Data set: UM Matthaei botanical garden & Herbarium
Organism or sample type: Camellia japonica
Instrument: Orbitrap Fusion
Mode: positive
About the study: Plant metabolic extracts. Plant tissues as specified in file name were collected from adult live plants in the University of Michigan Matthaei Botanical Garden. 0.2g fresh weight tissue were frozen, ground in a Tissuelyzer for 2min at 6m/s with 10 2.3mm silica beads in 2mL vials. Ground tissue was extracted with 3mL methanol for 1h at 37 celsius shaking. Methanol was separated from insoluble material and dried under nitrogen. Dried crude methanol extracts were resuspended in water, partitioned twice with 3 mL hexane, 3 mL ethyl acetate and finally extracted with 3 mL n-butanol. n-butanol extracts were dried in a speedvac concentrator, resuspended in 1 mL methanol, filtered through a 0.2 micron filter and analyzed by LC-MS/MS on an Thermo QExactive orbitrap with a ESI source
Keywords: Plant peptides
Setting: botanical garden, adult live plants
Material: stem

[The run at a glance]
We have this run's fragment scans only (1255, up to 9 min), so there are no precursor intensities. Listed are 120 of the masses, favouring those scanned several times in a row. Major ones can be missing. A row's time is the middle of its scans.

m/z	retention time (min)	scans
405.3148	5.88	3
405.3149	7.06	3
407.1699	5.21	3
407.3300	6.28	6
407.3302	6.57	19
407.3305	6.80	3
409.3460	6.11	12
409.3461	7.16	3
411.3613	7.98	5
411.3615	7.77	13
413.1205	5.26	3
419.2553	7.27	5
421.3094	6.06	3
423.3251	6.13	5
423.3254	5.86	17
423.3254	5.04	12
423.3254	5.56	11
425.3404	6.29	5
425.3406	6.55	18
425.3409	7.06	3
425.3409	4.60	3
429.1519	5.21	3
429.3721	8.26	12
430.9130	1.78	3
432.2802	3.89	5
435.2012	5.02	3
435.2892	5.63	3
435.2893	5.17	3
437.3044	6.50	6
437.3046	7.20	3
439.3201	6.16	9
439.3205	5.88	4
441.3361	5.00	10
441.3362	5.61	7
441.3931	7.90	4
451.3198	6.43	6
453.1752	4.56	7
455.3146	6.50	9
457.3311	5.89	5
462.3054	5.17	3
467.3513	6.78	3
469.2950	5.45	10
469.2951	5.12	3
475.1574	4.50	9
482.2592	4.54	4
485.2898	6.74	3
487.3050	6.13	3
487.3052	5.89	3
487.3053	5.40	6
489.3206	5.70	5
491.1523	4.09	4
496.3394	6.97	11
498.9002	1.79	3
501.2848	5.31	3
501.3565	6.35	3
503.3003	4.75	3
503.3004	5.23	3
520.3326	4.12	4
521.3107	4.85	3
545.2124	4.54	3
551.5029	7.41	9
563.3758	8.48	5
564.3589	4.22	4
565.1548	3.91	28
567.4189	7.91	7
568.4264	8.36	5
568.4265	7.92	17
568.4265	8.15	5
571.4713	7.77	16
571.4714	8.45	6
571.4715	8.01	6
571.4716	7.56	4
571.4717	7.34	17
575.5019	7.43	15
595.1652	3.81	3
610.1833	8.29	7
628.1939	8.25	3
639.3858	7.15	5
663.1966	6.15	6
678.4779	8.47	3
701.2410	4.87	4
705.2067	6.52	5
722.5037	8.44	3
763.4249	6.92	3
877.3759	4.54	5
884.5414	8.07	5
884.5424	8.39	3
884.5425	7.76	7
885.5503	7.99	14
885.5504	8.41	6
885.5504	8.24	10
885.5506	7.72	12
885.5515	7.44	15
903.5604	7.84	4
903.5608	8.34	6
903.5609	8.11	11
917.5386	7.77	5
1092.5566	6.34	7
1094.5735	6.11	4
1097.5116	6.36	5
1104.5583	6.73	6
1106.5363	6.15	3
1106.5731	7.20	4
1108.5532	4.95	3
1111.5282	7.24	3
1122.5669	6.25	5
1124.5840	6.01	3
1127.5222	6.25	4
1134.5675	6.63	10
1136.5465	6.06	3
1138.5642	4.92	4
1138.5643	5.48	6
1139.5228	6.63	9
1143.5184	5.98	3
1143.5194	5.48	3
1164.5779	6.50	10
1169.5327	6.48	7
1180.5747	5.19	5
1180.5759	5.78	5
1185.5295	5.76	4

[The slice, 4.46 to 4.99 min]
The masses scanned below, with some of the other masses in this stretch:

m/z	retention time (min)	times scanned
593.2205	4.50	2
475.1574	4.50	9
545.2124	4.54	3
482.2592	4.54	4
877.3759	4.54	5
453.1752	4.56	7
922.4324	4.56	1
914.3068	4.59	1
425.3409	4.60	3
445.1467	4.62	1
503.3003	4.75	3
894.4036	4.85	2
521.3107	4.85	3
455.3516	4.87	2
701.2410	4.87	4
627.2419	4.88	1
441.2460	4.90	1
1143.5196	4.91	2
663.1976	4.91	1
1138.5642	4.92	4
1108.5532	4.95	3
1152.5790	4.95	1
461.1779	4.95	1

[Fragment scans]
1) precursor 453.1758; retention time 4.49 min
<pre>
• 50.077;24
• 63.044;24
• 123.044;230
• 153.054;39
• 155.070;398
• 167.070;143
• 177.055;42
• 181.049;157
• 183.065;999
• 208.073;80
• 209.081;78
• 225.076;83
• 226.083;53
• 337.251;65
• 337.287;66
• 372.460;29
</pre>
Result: Ion formula C22H29O10+; adduct and structure open. Confidence 0.99.
Annotated peaks:
m/z 225.076 C11H13O5+
m/z 209.081 C11H13O4+
m/z 183.065 C9H11O4+
m/z 181.049 C9H9O4+
m/z 177.055 C10H9O3+
m/z 167.070 C9H11O3+
m/z 155.070 C8H11O3+
m/z 123.044 C7H7O2+

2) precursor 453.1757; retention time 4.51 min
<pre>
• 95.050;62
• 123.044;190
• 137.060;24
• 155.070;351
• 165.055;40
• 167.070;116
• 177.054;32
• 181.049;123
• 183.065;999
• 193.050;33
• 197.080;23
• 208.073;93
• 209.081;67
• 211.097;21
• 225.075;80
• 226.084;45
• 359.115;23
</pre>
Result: Ion formula C22H29O10+; adduct and structure open. Confidence 0.99.
Annotated peaks:
m/z 225.075 C11H13O5+
m/z 209.081 C11H13O4+
m/z 183.065 C9H11O4+
m/z 181.049 C9H9O4+
m/z 167.070 C9H11O3+
m/z 165.055 C9H9O3+
m/z 155.070 C8H11O3+
m/z 123.044 C7H7O2+
m/z 95.050 C6H7O+

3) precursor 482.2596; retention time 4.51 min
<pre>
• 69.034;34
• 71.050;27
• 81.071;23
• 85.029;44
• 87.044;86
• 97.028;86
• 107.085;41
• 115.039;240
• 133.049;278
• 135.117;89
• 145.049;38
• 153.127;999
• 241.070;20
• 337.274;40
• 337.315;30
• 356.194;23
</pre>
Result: Ion C21H40NO11+, likely [M+NH4]+ of C21H36O11; structure open. Confidence 0.97.
Annotated peaks:
m/z 153.127 C10H17O+
m/z 135.117 C10H15+
m/z 133.049 C5H9O4+
m/z 115.039 C5H7O3+
m/z 107.085 C8H11+
m/z 97.028 C5H5O2+
m/z 87.044 C4H7O2+
m/z 85.029 C4H5O2+
Possible structures for C21H36O11 [M+NH4]+ (probability):
0.13 C=CC1(C)CCC(C(C)(C)OC2OC(COC3OCC(O)(CO)C3O)C(O)C(O)C2O)O1
0.04 CC1(C)C2CCC(O)(COC3OC(COC4OCC(O)(CO)C4O)C(O)C(O)C3O)C1C2
0.04 CC1(C)OC2(C)CCC1CC2OC1OC(COC2OCC(O)(CO)C2O)C(O)C(O)C1O
0.04 Linalool oxide D 3-[apiosyl-(1->6)-glucoside], C=CC1(C)CCC(OC2OC(COC3OCC(O)(CO)C3O)C(O)C(O)C2O)C(C)(C)O1
0.75 other

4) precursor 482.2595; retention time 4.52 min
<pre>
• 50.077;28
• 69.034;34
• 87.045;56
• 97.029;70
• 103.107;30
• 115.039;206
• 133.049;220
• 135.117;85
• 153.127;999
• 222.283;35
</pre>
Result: Ion C21H40NO11+, likely [M+NH4]+ of C21H36O11; structure open. Confidence 0.97. Class: Prenol lipids.
Annotated peaks:
m/z 153.127 C10H17O+
m/z 135.117 C10H15+
m/z 133.049 C5H9O4+
m/z 115.039 C5H7O3+
m/z 97.029 C5H5O2+
m/z 87.045 C4H7O2+

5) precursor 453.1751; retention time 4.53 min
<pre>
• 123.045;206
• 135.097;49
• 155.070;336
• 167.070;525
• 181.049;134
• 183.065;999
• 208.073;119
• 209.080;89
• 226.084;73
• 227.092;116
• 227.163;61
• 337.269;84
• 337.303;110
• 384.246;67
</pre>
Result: Ion formula C22H29O10+; adduct and structure open. Confidence 0.99.
Annotated peaks:
m/z 227.163 C13H23O3+
m/z 227.092 C11H15O5+
m/z 209.080 C11H13O4+
m/z 208.073 C11H12O4+•
m/z 183.065 C9H11O4+
m/z 181.049 C9H9O4+
m/z 167.070 C9H11O3+
m/z 155.070 C8H11O3+
m/z 123.045 C7H7O2+

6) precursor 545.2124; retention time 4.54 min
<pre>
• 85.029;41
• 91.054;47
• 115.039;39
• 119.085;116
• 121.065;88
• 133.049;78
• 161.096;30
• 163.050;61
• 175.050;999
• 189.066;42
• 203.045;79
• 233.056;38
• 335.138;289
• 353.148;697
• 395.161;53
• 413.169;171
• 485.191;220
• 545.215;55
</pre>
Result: Ion C27H33N2O10+, likely [M+H]+ of C27H32N2O10; structure open. Confidence 0.75.
Annotated peaks:
m/z 545.215 C27H33N2O10+ precursor
m/z 485.191 C25H29N2O8+ loss of C2H4O2
m/z 413.169 C22H25N2O6+
m/z 395.161 C22H23N2O5+
m/z 353.148 C20H21N2O4+
m/z 335.138 C20H19N2O3+
m/z 203.045 C10H7N2O3+
m/z 189.066 C10H9N2O2+
m/z 175.050 C9H7N2O2+
m/z 163.050 C8H7N2O2+
m/z 133.049 C5H9O4+
m/z 121.065 C8H9O+
m/z 119.085 C9H11+
m/z 91.054 C7H7+
m/z 85.029 C4H5O2+

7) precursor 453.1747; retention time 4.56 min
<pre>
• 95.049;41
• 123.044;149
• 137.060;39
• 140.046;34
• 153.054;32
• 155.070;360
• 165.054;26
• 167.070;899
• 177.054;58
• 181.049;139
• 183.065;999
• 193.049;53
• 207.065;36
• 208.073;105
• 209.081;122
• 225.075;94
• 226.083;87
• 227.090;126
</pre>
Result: Ion formula C22H29O10+; adduct and structure open. Confidence 0.99.
Annotated peaks:
m/z 209.081 C11H13O4+
m/z 208.073 C11H12O4+•
m/z 193.049 C10H9O4+
m/z 183.065 C9H11O4+
m/z 177.054 C10H9O3+
m/z 167.070 C9H11O3+
m/z 155.070 C8H11O3+
m/z 123.044 C7H7O2+
m/z 95.049 C6H7O+

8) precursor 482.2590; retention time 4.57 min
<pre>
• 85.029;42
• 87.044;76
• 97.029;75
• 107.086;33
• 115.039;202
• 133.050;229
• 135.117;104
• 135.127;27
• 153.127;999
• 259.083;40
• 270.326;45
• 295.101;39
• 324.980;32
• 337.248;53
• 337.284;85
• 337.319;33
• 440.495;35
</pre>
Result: Ion C21H40NO11+, likely [M+NH4]+ of C21H36O11; structure open. Confidence 0.95.
Annotated peaks:
m/z 153.127 C10H17O+
m/z 135.117 C10H15+
m/z 133.050 C5H9O4+
m/z 115.039 C5H7O3+
m/z 97.029 C5H5O2+
m/z 87.044 C4H7O2+
m/z 85.029 C4H5O2+
Possible structures for C21H36O11 [M+NH4]+ (probability):
0.13 C=CC1(C)CCC(C(C)(C)OC2OC(COC3OCC(O)(CO)C3O)C(O)C(O)C2O)O1
0.04 CC1(C)C2CCC(O)(COC3OC(COC4OCC(O)(CO)C4O)C(O)C(O)C3O)C1C2
0.04 CC1(C)OC2(C)CCC1CC2OC1OC(COC2OCC(O)(CO)C2O)C(O)C(O)C1O
0.04 Linalool oxide D 3-[apiosyl-(1->6)-glucoside], C=CC1(C)CCC(OC2OC(COC3OCC(O)(CO)C3O)C(O)C(O)C2O)C(C)(C)O1
0.75 other

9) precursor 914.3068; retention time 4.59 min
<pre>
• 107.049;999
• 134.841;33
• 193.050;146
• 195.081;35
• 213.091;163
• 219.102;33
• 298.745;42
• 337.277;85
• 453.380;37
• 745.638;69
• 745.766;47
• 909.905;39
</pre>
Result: Ion formula probably C44H52NO20+. Another ion of the same compound would help confirm this. Confidence 0.78.
Annotated peaks:
m/z 213.091 C14H13O2+
m/z 193.050 C10H9O4+
m/z 107.049 C7H7O+

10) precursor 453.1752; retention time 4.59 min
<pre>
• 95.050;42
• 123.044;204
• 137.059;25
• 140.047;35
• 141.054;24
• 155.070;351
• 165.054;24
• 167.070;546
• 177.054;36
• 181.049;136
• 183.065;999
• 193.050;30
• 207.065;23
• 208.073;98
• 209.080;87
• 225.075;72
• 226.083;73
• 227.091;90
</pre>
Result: Ion formula C22H29O10+; adduct and structure open. Confidence 0.99.
Annotated peaks:
m/z 227.091 C11H15O5+
m/z 225.075 C11H13O5+
m/z 209.080 C11H13O4+
m/z 183.065 C9H11O4+
m/z 181.049 C9H9O4+
m/z 167.070 C9H11O3+
m/z 155.070 C8H11O3+
m/z 123.044 C7H7O2+
m/z 95.050 C6H7O+

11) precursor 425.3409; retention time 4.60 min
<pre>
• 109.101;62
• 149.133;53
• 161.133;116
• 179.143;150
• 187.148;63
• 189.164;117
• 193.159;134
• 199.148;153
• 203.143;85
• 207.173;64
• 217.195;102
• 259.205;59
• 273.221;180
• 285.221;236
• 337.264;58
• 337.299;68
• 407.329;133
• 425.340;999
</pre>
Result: Ion formula C29H45O2+; adduct and structure open. Confidence 1.00.
Annotated peaks:
m/z 425.340 C29H45O2+ precursor
m/z 407.329 C29H43O+ loss of H2O
m/z 285.221 C20H29O+
m/z 273.221 C19H29O+
m/z 259.205 C18H27O+
m/z 217.195 C16H25+
m/z 203.143 C14H19O+
m/z 199.148 C15H19+
m/z 193.159 C13H21O+
m/z 189.164 C14H21+
m/z 187.148 C14H19+
m/z 179.143 C12H19O+
m/z 161.133 C12H17+
m/z 149.133 C11H17+
m/z 109.101 C8H13+

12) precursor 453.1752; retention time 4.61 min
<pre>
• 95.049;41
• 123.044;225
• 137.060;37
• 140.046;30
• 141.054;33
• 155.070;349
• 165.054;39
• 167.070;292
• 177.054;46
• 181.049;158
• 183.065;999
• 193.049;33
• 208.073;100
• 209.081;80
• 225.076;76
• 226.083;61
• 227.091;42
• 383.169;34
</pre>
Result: Ion formula C22H29O10+; adduct and structure open. Confidence 0.99.
Annotated peaks:
m/z 227.091 C11H15O5+
m/z 225.076 C11H13O5+
m/z 209.081 C11H13O4+
m/z 183.065 C9H11O4+
m/z 181.049 C9H9O4+
m/z 177.054 C10H9O3+
m/z 167.070 C9H11O3+
m/z 155.070 C8H11O3+
m/z 123.044 C7H7O2+
m/z 95.049 C6H7O+

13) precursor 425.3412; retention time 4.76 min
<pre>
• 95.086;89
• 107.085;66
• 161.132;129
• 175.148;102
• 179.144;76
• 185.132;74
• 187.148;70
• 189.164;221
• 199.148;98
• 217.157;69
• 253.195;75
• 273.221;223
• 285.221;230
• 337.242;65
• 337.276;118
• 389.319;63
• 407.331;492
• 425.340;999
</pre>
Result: Ion formula C29H45O2+; adduct and structure open. Confidence 1.00.
Annotated peaks:
m/z 425.340 C29H45O2+ precursor
m/z 407.331 C29H43O+ loss of H2O
m/z 389.319 C29H41+ loss of 2 H2O
m/z 285.221 C20H29O+
m/z 273.221 C19H29O+
m/z 253.195 C19H25+
m/z 199.148 C15H19+
m/z 189.164 C14H21+
m/z 187.148 C14H19+
m/z 185.132 C14H17+
m/z 179.144 C12H19O+
m/z 175.148 C13H19+
m/z 161.132 C12H17+
m/z 107.085 C8H11+
m/z 95.086 C7H11+

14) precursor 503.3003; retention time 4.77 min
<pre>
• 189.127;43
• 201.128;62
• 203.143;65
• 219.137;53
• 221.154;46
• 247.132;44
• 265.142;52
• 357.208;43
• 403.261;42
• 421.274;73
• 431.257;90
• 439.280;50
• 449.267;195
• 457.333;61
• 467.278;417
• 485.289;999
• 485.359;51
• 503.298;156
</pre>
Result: Ion formula C29H43O7+; adduct and structure open. Confidence 0.99.
Annotated peaks:
m/z 503.298 C29H43O7+ precursor
m/z 485.289 C29H41O6+ loss of H2O
m/z 467.278 C29H39O5+ loss of 2 H2O
m/z 449.267 C29H37O4+ loss of 3 H2O
m/z 431.257 C29H35O3+
m/z 421.274 C28H37O3+
m/z 357.208 C22H29O4+
m/z 247.132 C15H19O3+
m/z 221.154 C14H21O2+
m/z 203.143 C14H19O+
m/z 201.128 C14H17O+
m/z 189.127 C13H17O+

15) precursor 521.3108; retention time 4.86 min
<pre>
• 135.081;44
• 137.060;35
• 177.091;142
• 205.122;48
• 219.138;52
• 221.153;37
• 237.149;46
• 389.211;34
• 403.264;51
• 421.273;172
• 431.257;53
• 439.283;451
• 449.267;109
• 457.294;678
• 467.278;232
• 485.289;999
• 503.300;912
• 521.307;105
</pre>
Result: Ion formula probably C29H45O8+. Confidence 0.84.
Annotated peaks:
m/z 521.307 C29H45O8+ precursor
m/z 503.300 C29H43O7+ loss of H2O
m/z 485.289 C29H41O6+ loss of 2 H2O
m/z 467.278 C29H39O5+ loss of 3 H2O
m/z 457.294 C28H41O5+ loss of CH2O2 + H2O
m/z 449.267 C29H37O4+
m/z 439.283 C28H39O4+
m/z 431.257 C29H35O3+
m/z 421.273 C28H37O3+
m/z 403.264 C28H35O2+
m/z 237.149 C14H21O3+
m/z 219.138 C14H19O2+
m/z 205.122 C13H17O2+
m/z 177.091 C11H13O2+
m/z 135.081 C9H11O+

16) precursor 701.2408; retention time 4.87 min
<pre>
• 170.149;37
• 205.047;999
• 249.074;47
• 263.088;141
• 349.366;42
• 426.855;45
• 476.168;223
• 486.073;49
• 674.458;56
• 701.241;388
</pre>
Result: Ion formula probably C33H42NaO15+. Confidence 0.73.
Annotated peaks:
m/z 701.241 C33H42NaO15+ precursor
m/z 263.088 C12H16NaO5+
m/z 249.074 C11H14NaO5+
m/z 205.047 C9H10NaO4+

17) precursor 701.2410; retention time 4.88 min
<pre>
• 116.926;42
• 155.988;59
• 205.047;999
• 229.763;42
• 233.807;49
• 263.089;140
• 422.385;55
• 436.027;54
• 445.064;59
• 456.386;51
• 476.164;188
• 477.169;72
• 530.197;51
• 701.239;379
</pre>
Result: Ion formula probably C33H42NaO15+. Confidence 0.73.
Annotated peaks:
m/z 701.239 C33H42NaO15+ precursor
m/z 476.164 C22H29NaO10+•
m/z 445.064 C17H17O14+
m/z 263.089 C12H16NaO5+
m/z 205.047 C9H10NaO4+

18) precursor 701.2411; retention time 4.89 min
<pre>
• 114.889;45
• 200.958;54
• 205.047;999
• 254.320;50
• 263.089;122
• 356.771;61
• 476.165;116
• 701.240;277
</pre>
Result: Ion formula probably C33H42NaO15+. Confidence 0.73.
Annotated peaks:
m/z 701.240 C33H42NaO15+ precursor
m/z 476.165 C22H29NaO10+•
m/z 263.089 C12H16NaO5+
m/z 205.047 C9H10NaO4+

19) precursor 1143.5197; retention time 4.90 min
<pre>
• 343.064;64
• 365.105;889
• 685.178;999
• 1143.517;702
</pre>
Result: Tentatively Saponarioside G, CC1(C)CCC2(C(=O)OC3OC(COC4OC(CO)C(O)C(O)C4O)C(O)C(OC4OC(CO)C(O)C(O)C4O)C3O)C(O)CC3(C)C(=CCC4C5(C)CCC(OC6OCC(O)C(O)C6O)C(C)(C(=O)O)C5CCC43C)C2C1 or a related isomer (C53H84O25, [M+Na]+). Confidence 0.54.
Annotated peaks:
m/z 1143.517 C53H84NaO25+ precursor
m/z 685.178 C24H38NaO21+
m/z 365.105 C12H22NaO11+
m/z 343.064 C12H16NaO10+
Possible structures for C53H84O25 [M+Na]+ (probability):
0.06 Saponarioside G, CC1(C)CCC2(C(=O)OC3OC(COC4OC(CO)C(O)C(O)C4O)C(O)C(OC4OC(CO)C(O)C(O)C4O)C3O)C(O)CC3(C)C(=CCC4C5(C)CCC(OC6OCC(O)C(O)C6O)C(C)(C(=O)O)C5CCC43C)C2C1
0.03 CC1(CO)CCC2(C(=O)OC3OC(COC4OCC(O)C(O)C4O)C(O)C(OC4OC(CO)C(O)C(O)C4O)C3O)CCC3(C)C(=CCC4C5(C)CCC(OC6OC(CO)C(O)C(O)C6O)C(C)(C(=O)O)C5CCC43C)C2C1
0.03 CC1OC(OC2C(OC(=O)C34CCC(C)(C)CC3C3=CCC5C6(C)CC(O)C(OC7OC(CO)C(O)C(OC8OC(CO)C(O)C(O)C8O)C7O)C(C)(C(=O)O)C6CCC5(C)C3(C)CC4O)OCC(O)C2O)C(O)C(O)C1O
0.88 other

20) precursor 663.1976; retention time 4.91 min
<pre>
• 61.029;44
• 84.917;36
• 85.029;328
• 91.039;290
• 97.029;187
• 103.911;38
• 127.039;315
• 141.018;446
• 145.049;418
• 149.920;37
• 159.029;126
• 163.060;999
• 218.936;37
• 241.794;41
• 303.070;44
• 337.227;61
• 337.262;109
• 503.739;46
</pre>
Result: Ion formula C24H39O21+; adduct and structure open. Confidence 0.98.
Annotated peaks:
m/z 163.060 C6H11O5+
m/z 159.029 C6H7O5+
m/z 145.049 C6H9O4+
m/z 141.018 C6H5O4+
m/z 127.039 C6H7O3+
m/z 97.029 C5H5O2+
m/z 91.039 C3H7O3+
m/z 85.029 C4H5O2+
m/z 61.029 C2H5O2+

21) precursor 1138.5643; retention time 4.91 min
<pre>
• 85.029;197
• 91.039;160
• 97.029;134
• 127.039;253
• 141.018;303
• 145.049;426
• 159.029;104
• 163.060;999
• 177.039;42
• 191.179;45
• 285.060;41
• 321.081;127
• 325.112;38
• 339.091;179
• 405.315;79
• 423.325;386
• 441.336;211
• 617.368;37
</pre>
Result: Appears at about the same time as scan 19, and together they fit one molecule, C53H84O25, as [M+Na]+ there and [M+NH4]+ here. That would make the ion C53H88NO25+.
Annotated peaks:
m/z 441.336 C29H45O3+
m/z 423.325 C29H43O2+
m/z 405.315 C29H41O+
m/z 339.091 C12H19O11+
m/z 321.081 C12H17O10+
m/z 285.060 C12H13O8+
m/z 191.179 C14H23+
m/z 177.039 C6H9O6+
m/z 163.060 C6H11O5+
m/z 159.029 C6H7O5+
m/z 145.049 C6H9O4+
m/z 141.018 C6H5O4+
m/z 127.039 C6H7O3+
m/z 97.029 C5H5O2+
m/z 91.039 C3H7O3+
m/z 85.029 C4H5O2+

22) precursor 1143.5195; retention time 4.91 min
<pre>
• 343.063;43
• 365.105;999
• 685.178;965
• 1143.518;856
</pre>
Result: Tentatively Saponarioside G, CC1(C)CCC2(C(=O)OC3OC(COC4OC(CO)C(O)C(O)C4O)C(O)C(OC4OC(CO)C(O)C(O)C4O)C3O)C(O)CC3(C)C(=CCC4C5(C)CCC(OC6OCC(O)C(O)C6O)C(C)(C(=O)O)C5CCC43C)C2C1 or a related isomer (C53H84O25, [M+Na]+). Confidence 0.54.
Annotated peaks:
m/z 1143.518 C53H84NaO25+ precursor
m/z 685.178 C24H38NaO21+
m/z 365.105 C12H22NaO11+
m/z 343.063 C12H16NaO10+
Possible structures for C53H84O25 [M+Na]+ (probability):
0.06 Saponarioside G, CC1(C)CCC2(C(=O)OC3OC(COC4OC(CO)C(O)C(O)C4O)C(O)C(OC4OC(CO)C(O)C(O)C4O)C3O)C(O)CC3(C)C(=CCC4C5(C)CCC(OC6OCC(O)C(O)C6O)C(C)(C(=O)O)C5CCC43C)C2C1
0.03 CC1(CO)CCC2(C(=O)OC3OC(COC4OCC(O)C(O)C4O)C(O)C(OC4OC(CO)C(O)C(O)C4O)C3O)CCC3(C)C(=CCC4C5(C)CCC(OC6OC(CO)C(O)C(O)C6O)C(C)(C(=O)O)C5CCC43C)C2C1
0.03 CC1OC(OC2C(OC(=O)C34CCC(C)(C)CC3C3=CCC5C6(C)CC(O)C(OC7OC(CO)C(O)C(OC8OC(CO)C(O)C(O)C8O)C7O)C(C)(C(=O)O)C6CCC5(C)C3(C)CC4O)OCC(O)C2O)C(O)C(O)C1O
0.88 other

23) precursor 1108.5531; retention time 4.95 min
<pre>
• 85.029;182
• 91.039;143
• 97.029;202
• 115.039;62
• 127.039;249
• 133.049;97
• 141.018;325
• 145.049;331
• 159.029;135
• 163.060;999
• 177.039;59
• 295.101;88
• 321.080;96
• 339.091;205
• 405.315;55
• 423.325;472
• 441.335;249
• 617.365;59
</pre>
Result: Ion C52H86NO24+, likely [M+NH4]+ of C52H82O24; structure open. Confidence 0.98.
Annotated peaks:
m/z 441.335 C29H45O3+
m/z 423.325 C29H43O2+
m/z 405.315 C29H41O+
m/z 339.091 C12H19O11+
m/z 177.039 C6H9O6+
m/z 163.060 C6H11O5+
m/z 159.029 C6H7O5+
m/z 145.049 C6H9O4+
m/z 141.018 C6H5O4+
m/z 133.049 C5H9O4+
m/z 127.039 C6H7O3+
m/z 115.039 C5H7O3+
m/z 97.029 C5H5O2+
m/z 91.039 C3H7O3+
m/z 85.029 C4H5O2+

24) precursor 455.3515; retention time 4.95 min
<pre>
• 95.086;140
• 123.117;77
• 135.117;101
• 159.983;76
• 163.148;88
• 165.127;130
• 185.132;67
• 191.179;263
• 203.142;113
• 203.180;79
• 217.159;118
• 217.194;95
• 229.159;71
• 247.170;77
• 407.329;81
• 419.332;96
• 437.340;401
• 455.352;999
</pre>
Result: Ion formula C30H47O3+; adduct and structure open. Confidence 0.99.
Annotated peaks:
m/z 455.352 C30H47O3+ precursor
m/z 437.340 C30H45O2+ loss of H2O
m/z 419.332 C30H43O+ loss of 2 H2O
m/z 407.329 C29H43O+ loss of CH4O2
m/z 247.170 C16H23O2+
m/z 229.159 C16H21O+
m/z 217.194 C16H25+
m/z 217.159 C15H21O+
m/z 203.180 C15H23+
m/z 191.179 C14H23+
m/z 185.132 C14H17+
m/z 165.127 C11H17O+
m/z 163.148 C12H19+
m/z 135.117 C10H15+
m/z 123.117 C9H15+
m/z 95.086 C7H11+

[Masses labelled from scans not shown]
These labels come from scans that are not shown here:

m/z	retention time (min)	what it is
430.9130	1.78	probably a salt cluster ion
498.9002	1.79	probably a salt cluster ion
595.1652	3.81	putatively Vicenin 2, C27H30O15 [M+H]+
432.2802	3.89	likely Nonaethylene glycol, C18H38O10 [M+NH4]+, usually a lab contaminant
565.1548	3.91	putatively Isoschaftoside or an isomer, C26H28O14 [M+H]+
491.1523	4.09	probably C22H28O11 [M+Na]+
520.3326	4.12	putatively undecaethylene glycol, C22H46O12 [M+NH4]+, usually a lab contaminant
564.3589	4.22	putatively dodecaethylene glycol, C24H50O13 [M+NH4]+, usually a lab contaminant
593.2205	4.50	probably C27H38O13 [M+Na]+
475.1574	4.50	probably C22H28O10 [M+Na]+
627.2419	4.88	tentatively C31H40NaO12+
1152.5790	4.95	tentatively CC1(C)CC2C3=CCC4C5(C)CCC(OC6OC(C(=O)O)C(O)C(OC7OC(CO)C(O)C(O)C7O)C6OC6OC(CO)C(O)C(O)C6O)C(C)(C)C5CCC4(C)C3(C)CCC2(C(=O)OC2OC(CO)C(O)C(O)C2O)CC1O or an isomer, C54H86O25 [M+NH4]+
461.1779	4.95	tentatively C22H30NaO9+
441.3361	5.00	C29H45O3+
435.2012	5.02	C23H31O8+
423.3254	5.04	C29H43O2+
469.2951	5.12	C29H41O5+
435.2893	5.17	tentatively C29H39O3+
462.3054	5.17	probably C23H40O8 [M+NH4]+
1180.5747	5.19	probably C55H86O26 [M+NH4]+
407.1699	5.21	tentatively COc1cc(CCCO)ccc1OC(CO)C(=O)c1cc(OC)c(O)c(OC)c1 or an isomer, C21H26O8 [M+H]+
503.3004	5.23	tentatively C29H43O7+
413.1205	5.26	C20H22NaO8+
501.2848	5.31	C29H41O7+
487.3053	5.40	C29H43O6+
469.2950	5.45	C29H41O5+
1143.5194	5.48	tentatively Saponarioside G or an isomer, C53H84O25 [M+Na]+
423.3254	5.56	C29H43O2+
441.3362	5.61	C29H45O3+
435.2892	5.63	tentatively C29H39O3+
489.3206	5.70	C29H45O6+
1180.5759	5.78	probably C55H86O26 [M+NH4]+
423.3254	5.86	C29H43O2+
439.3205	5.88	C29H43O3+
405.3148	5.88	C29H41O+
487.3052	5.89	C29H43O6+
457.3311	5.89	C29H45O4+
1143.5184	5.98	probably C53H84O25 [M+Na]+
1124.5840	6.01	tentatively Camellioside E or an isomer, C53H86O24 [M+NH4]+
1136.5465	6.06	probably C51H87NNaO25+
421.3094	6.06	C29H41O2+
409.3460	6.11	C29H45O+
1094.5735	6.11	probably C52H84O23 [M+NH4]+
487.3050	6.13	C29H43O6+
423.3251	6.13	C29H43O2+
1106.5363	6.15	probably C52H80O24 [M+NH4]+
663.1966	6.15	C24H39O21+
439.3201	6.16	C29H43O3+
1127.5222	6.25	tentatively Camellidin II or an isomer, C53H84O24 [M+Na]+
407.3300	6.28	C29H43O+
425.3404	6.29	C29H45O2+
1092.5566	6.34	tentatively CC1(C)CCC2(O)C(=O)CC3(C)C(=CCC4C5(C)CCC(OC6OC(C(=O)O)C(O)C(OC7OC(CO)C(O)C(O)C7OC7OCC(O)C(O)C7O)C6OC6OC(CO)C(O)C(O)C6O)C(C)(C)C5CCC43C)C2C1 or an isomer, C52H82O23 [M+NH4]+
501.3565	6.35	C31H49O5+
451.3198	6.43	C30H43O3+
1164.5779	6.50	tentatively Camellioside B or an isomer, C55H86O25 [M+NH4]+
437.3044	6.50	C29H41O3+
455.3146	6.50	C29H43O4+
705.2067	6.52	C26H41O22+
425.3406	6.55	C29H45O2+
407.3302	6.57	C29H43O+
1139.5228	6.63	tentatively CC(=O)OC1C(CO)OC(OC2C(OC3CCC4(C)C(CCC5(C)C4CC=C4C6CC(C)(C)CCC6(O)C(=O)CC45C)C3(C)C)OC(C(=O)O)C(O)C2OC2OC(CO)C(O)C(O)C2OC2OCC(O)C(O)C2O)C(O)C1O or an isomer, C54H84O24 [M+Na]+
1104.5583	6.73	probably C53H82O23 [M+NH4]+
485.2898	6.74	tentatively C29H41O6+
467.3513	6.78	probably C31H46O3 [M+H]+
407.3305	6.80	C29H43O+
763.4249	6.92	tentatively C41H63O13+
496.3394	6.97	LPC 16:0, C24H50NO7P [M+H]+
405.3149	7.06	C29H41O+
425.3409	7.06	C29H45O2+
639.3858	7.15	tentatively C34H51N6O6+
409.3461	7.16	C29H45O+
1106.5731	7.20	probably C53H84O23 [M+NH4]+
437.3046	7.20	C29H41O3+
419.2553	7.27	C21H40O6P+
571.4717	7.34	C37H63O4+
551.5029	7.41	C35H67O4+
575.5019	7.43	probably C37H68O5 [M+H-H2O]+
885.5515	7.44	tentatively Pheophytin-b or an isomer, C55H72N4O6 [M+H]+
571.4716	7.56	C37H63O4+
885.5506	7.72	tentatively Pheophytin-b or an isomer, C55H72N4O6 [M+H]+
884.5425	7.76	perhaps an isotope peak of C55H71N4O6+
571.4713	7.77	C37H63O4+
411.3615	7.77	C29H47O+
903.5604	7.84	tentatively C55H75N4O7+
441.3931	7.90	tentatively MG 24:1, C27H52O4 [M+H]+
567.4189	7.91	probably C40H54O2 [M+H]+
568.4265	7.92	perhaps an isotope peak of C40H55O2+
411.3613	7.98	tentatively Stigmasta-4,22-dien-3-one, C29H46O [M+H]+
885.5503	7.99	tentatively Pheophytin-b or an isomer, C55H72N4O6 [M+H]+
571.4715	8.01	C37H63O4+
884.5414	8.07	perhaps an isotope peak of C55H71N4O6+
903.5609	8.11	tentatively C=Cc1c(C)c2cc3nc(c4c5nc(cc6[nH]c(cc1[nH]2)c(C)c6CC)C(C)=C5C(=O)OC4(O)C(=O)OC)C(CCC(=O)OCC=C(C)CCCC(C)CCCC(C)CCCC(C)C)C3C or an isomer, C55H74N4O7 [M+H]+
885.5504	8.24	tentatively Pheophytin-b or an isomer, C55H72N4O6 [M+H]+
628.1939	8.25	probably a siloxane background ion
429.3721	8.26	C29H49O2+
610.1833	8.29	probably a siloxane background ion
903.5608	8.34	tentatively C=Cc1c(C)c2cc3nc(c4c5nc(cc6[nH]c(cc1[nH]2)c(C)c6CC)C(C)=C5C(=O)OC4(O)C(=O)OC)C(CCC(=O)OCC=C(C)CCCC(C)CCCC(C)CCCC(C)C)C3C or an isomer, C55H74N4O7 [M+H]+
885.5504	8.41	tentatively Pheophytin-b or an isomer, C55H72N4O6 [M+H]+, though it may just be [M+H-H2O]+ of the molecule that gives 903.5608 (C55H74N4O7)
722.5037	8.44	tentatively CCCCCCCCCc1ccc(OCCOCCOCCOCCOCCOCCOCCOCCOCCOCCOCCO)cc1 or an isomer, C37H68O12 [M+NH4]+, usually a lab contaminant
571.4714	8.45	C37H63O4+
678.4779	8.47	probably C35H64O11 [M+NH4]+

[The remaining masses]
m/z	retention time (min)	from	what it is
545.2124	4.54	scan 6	probably C27H32N2O10 [M+H]+
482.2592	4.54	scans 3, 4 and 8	probably C21H36O11 [M+NH4]+
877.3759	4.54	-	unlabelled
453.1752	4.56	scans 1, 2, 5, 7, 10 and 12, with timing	probably [M+H]+ of the molecule that gives 475.1574 (C22H28O10)
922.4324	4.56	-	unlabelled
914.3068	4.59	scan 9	tentatively C44H52NO20+
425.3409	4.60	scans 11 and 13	C29H45O2+
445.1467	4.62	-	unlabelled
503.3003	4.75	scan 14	C29H43O7+
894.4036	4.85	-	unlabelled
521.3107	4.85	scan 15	tentatively C29H45O8+
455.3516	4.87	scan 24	C30H47O3+
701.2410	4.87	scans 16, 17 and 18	tentatively C33H42NaO15+
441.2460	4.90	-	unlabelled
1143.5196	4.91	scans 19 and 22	tentatively Saponarioside G or an isomer, C53H84O25 [M+Na]+
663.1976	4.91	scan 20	C24H39O21+
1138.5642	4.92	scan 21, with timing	probably [M+NH4]+ of the molecule that gives 1143.5196 (tentatively Saponarioside G or an isomer)
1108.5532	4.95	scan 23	probably C52H82O24 [M+NH4]+
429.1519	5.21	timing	probably [M+Na]+ of the molecule that gives 407.1699 (C21H26O8)
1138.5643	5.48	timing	probably [M+NH4]+ of the molecule that gives 1143.5194 (tentatively Saponarioside G or an isomer)
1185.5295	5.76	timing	probably [M+Na]+ of the molecule that gives 1180.5759 (C55H86O26)
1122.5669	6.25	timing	probably [M+NH4]+ of the molecule that gives 1127.5222 (tentatively Camellidin II or an isomer)
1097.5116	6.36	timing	probably [M+Na]+ of the molecule that gives 1092.5566 (C52H82O23)
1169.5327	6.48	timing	probably [M+Na]+ of the molecule that gives 1164.5779 (tentatively Camellioside B or an isomer)
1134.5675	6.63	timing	probably [M+NH4]+ of the molecule that gives 1139.5228 (C54H84O24)
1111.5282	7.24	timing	probably [M+Na]+ of the molecule that gives 1106.5731 (C53H84O23)
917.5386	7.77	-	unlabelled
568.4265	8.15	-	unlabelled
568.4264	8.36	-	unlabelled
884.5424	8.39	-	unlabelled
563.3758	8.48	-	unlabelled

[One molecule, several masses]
- At 4.50 min, 2 masses probably come from one molecule, C22H28O10: 475.1574 [M+Na]+ and 453.1752 [M+H]+.
- At 4.91 min, 2 masses probably come from one molecule, tentatively Saponarioside G or an isomer (C53H84O25): 1143.5196 [M+Na]+ and 1138.5642 [M+NH4]+.
- At 5.21 min, 2 masses probably come from one molecule, tentatively COc1cc(CCCO)ccc1OC(CO)C(=O)c1cc(OC)c(O)c(OC)c1 or an isomer (C21H26O8): 407.1699 [M+H]+ and 429.1519 [M+Na]+.
- At 5.48 min, 2 masses probably come from one molecule, tentatively Saponarioside G or an isomer (C53H84O25): 1143.5194 [M+Na]+ and 1138.5643 [M+NH4]+.
- At 5.78 min, 2 masses probably come from one molecule, C55H86O26: 1180.5759 [M+NH4]+ and 1185.5295 [M+Na]+.
- At 6.25 min, 2 masses probably come from one molecule, tentatively Camellidin II or an isomer (C53H84O24): 1127.5222 [M+Na]+ and 1122.5669 [M+NH4]+.
- At 6.34 min, 2 masses probably come from one molecule, tentatively CC1(C)CCC2(O)C(=O)CC3(C)C(=CCC4C5(C)CCC(OC6OC(C(=O)O)C(O)C(OC7OC(CO)C(O)C(O)C7OC7OCC(O)C(O)C7O)C6OC6OC(CO)C(O)C(O)C6O)C(C)(C)C5CCC43C)C2C1 or an isomer (C52H82O23): 1092.5566 [M+NH4]+ and 1097.5116 [M+Na]+.
- At 6.50 min, 2 masses probably come from one molecule, tentatively Camellioside B or an isomer (C55H86O25): 1164.5779 [M+NH4]+ and 1169.5327 [M+Na]+.
- At 6.63 min, 2 masses probably come from one molecule, tentatively CC(=O)OC1C(CO)OC(OC2C(OC3CCC4(C)C(CCC5(C)C4CC=C4C6CC(C)(C)CCC6(O)C(=O)CC45C)C3(C)C)OC(C(=O)O)C(O)C2OC2OC(CO)C(O)C(O)C2OC2OCC(O)C(O)C2O)C(O)C1O or an isomer (C54H84O24): 1139.5228 [M+Na]+ and 1134.5675 [M+NH4]+.
- At 7.20 min, 2 masses probably come from one molecule, C53H84O23: 1106.5731 [M+NH4]+ and 1111.5282 [M+Na]+.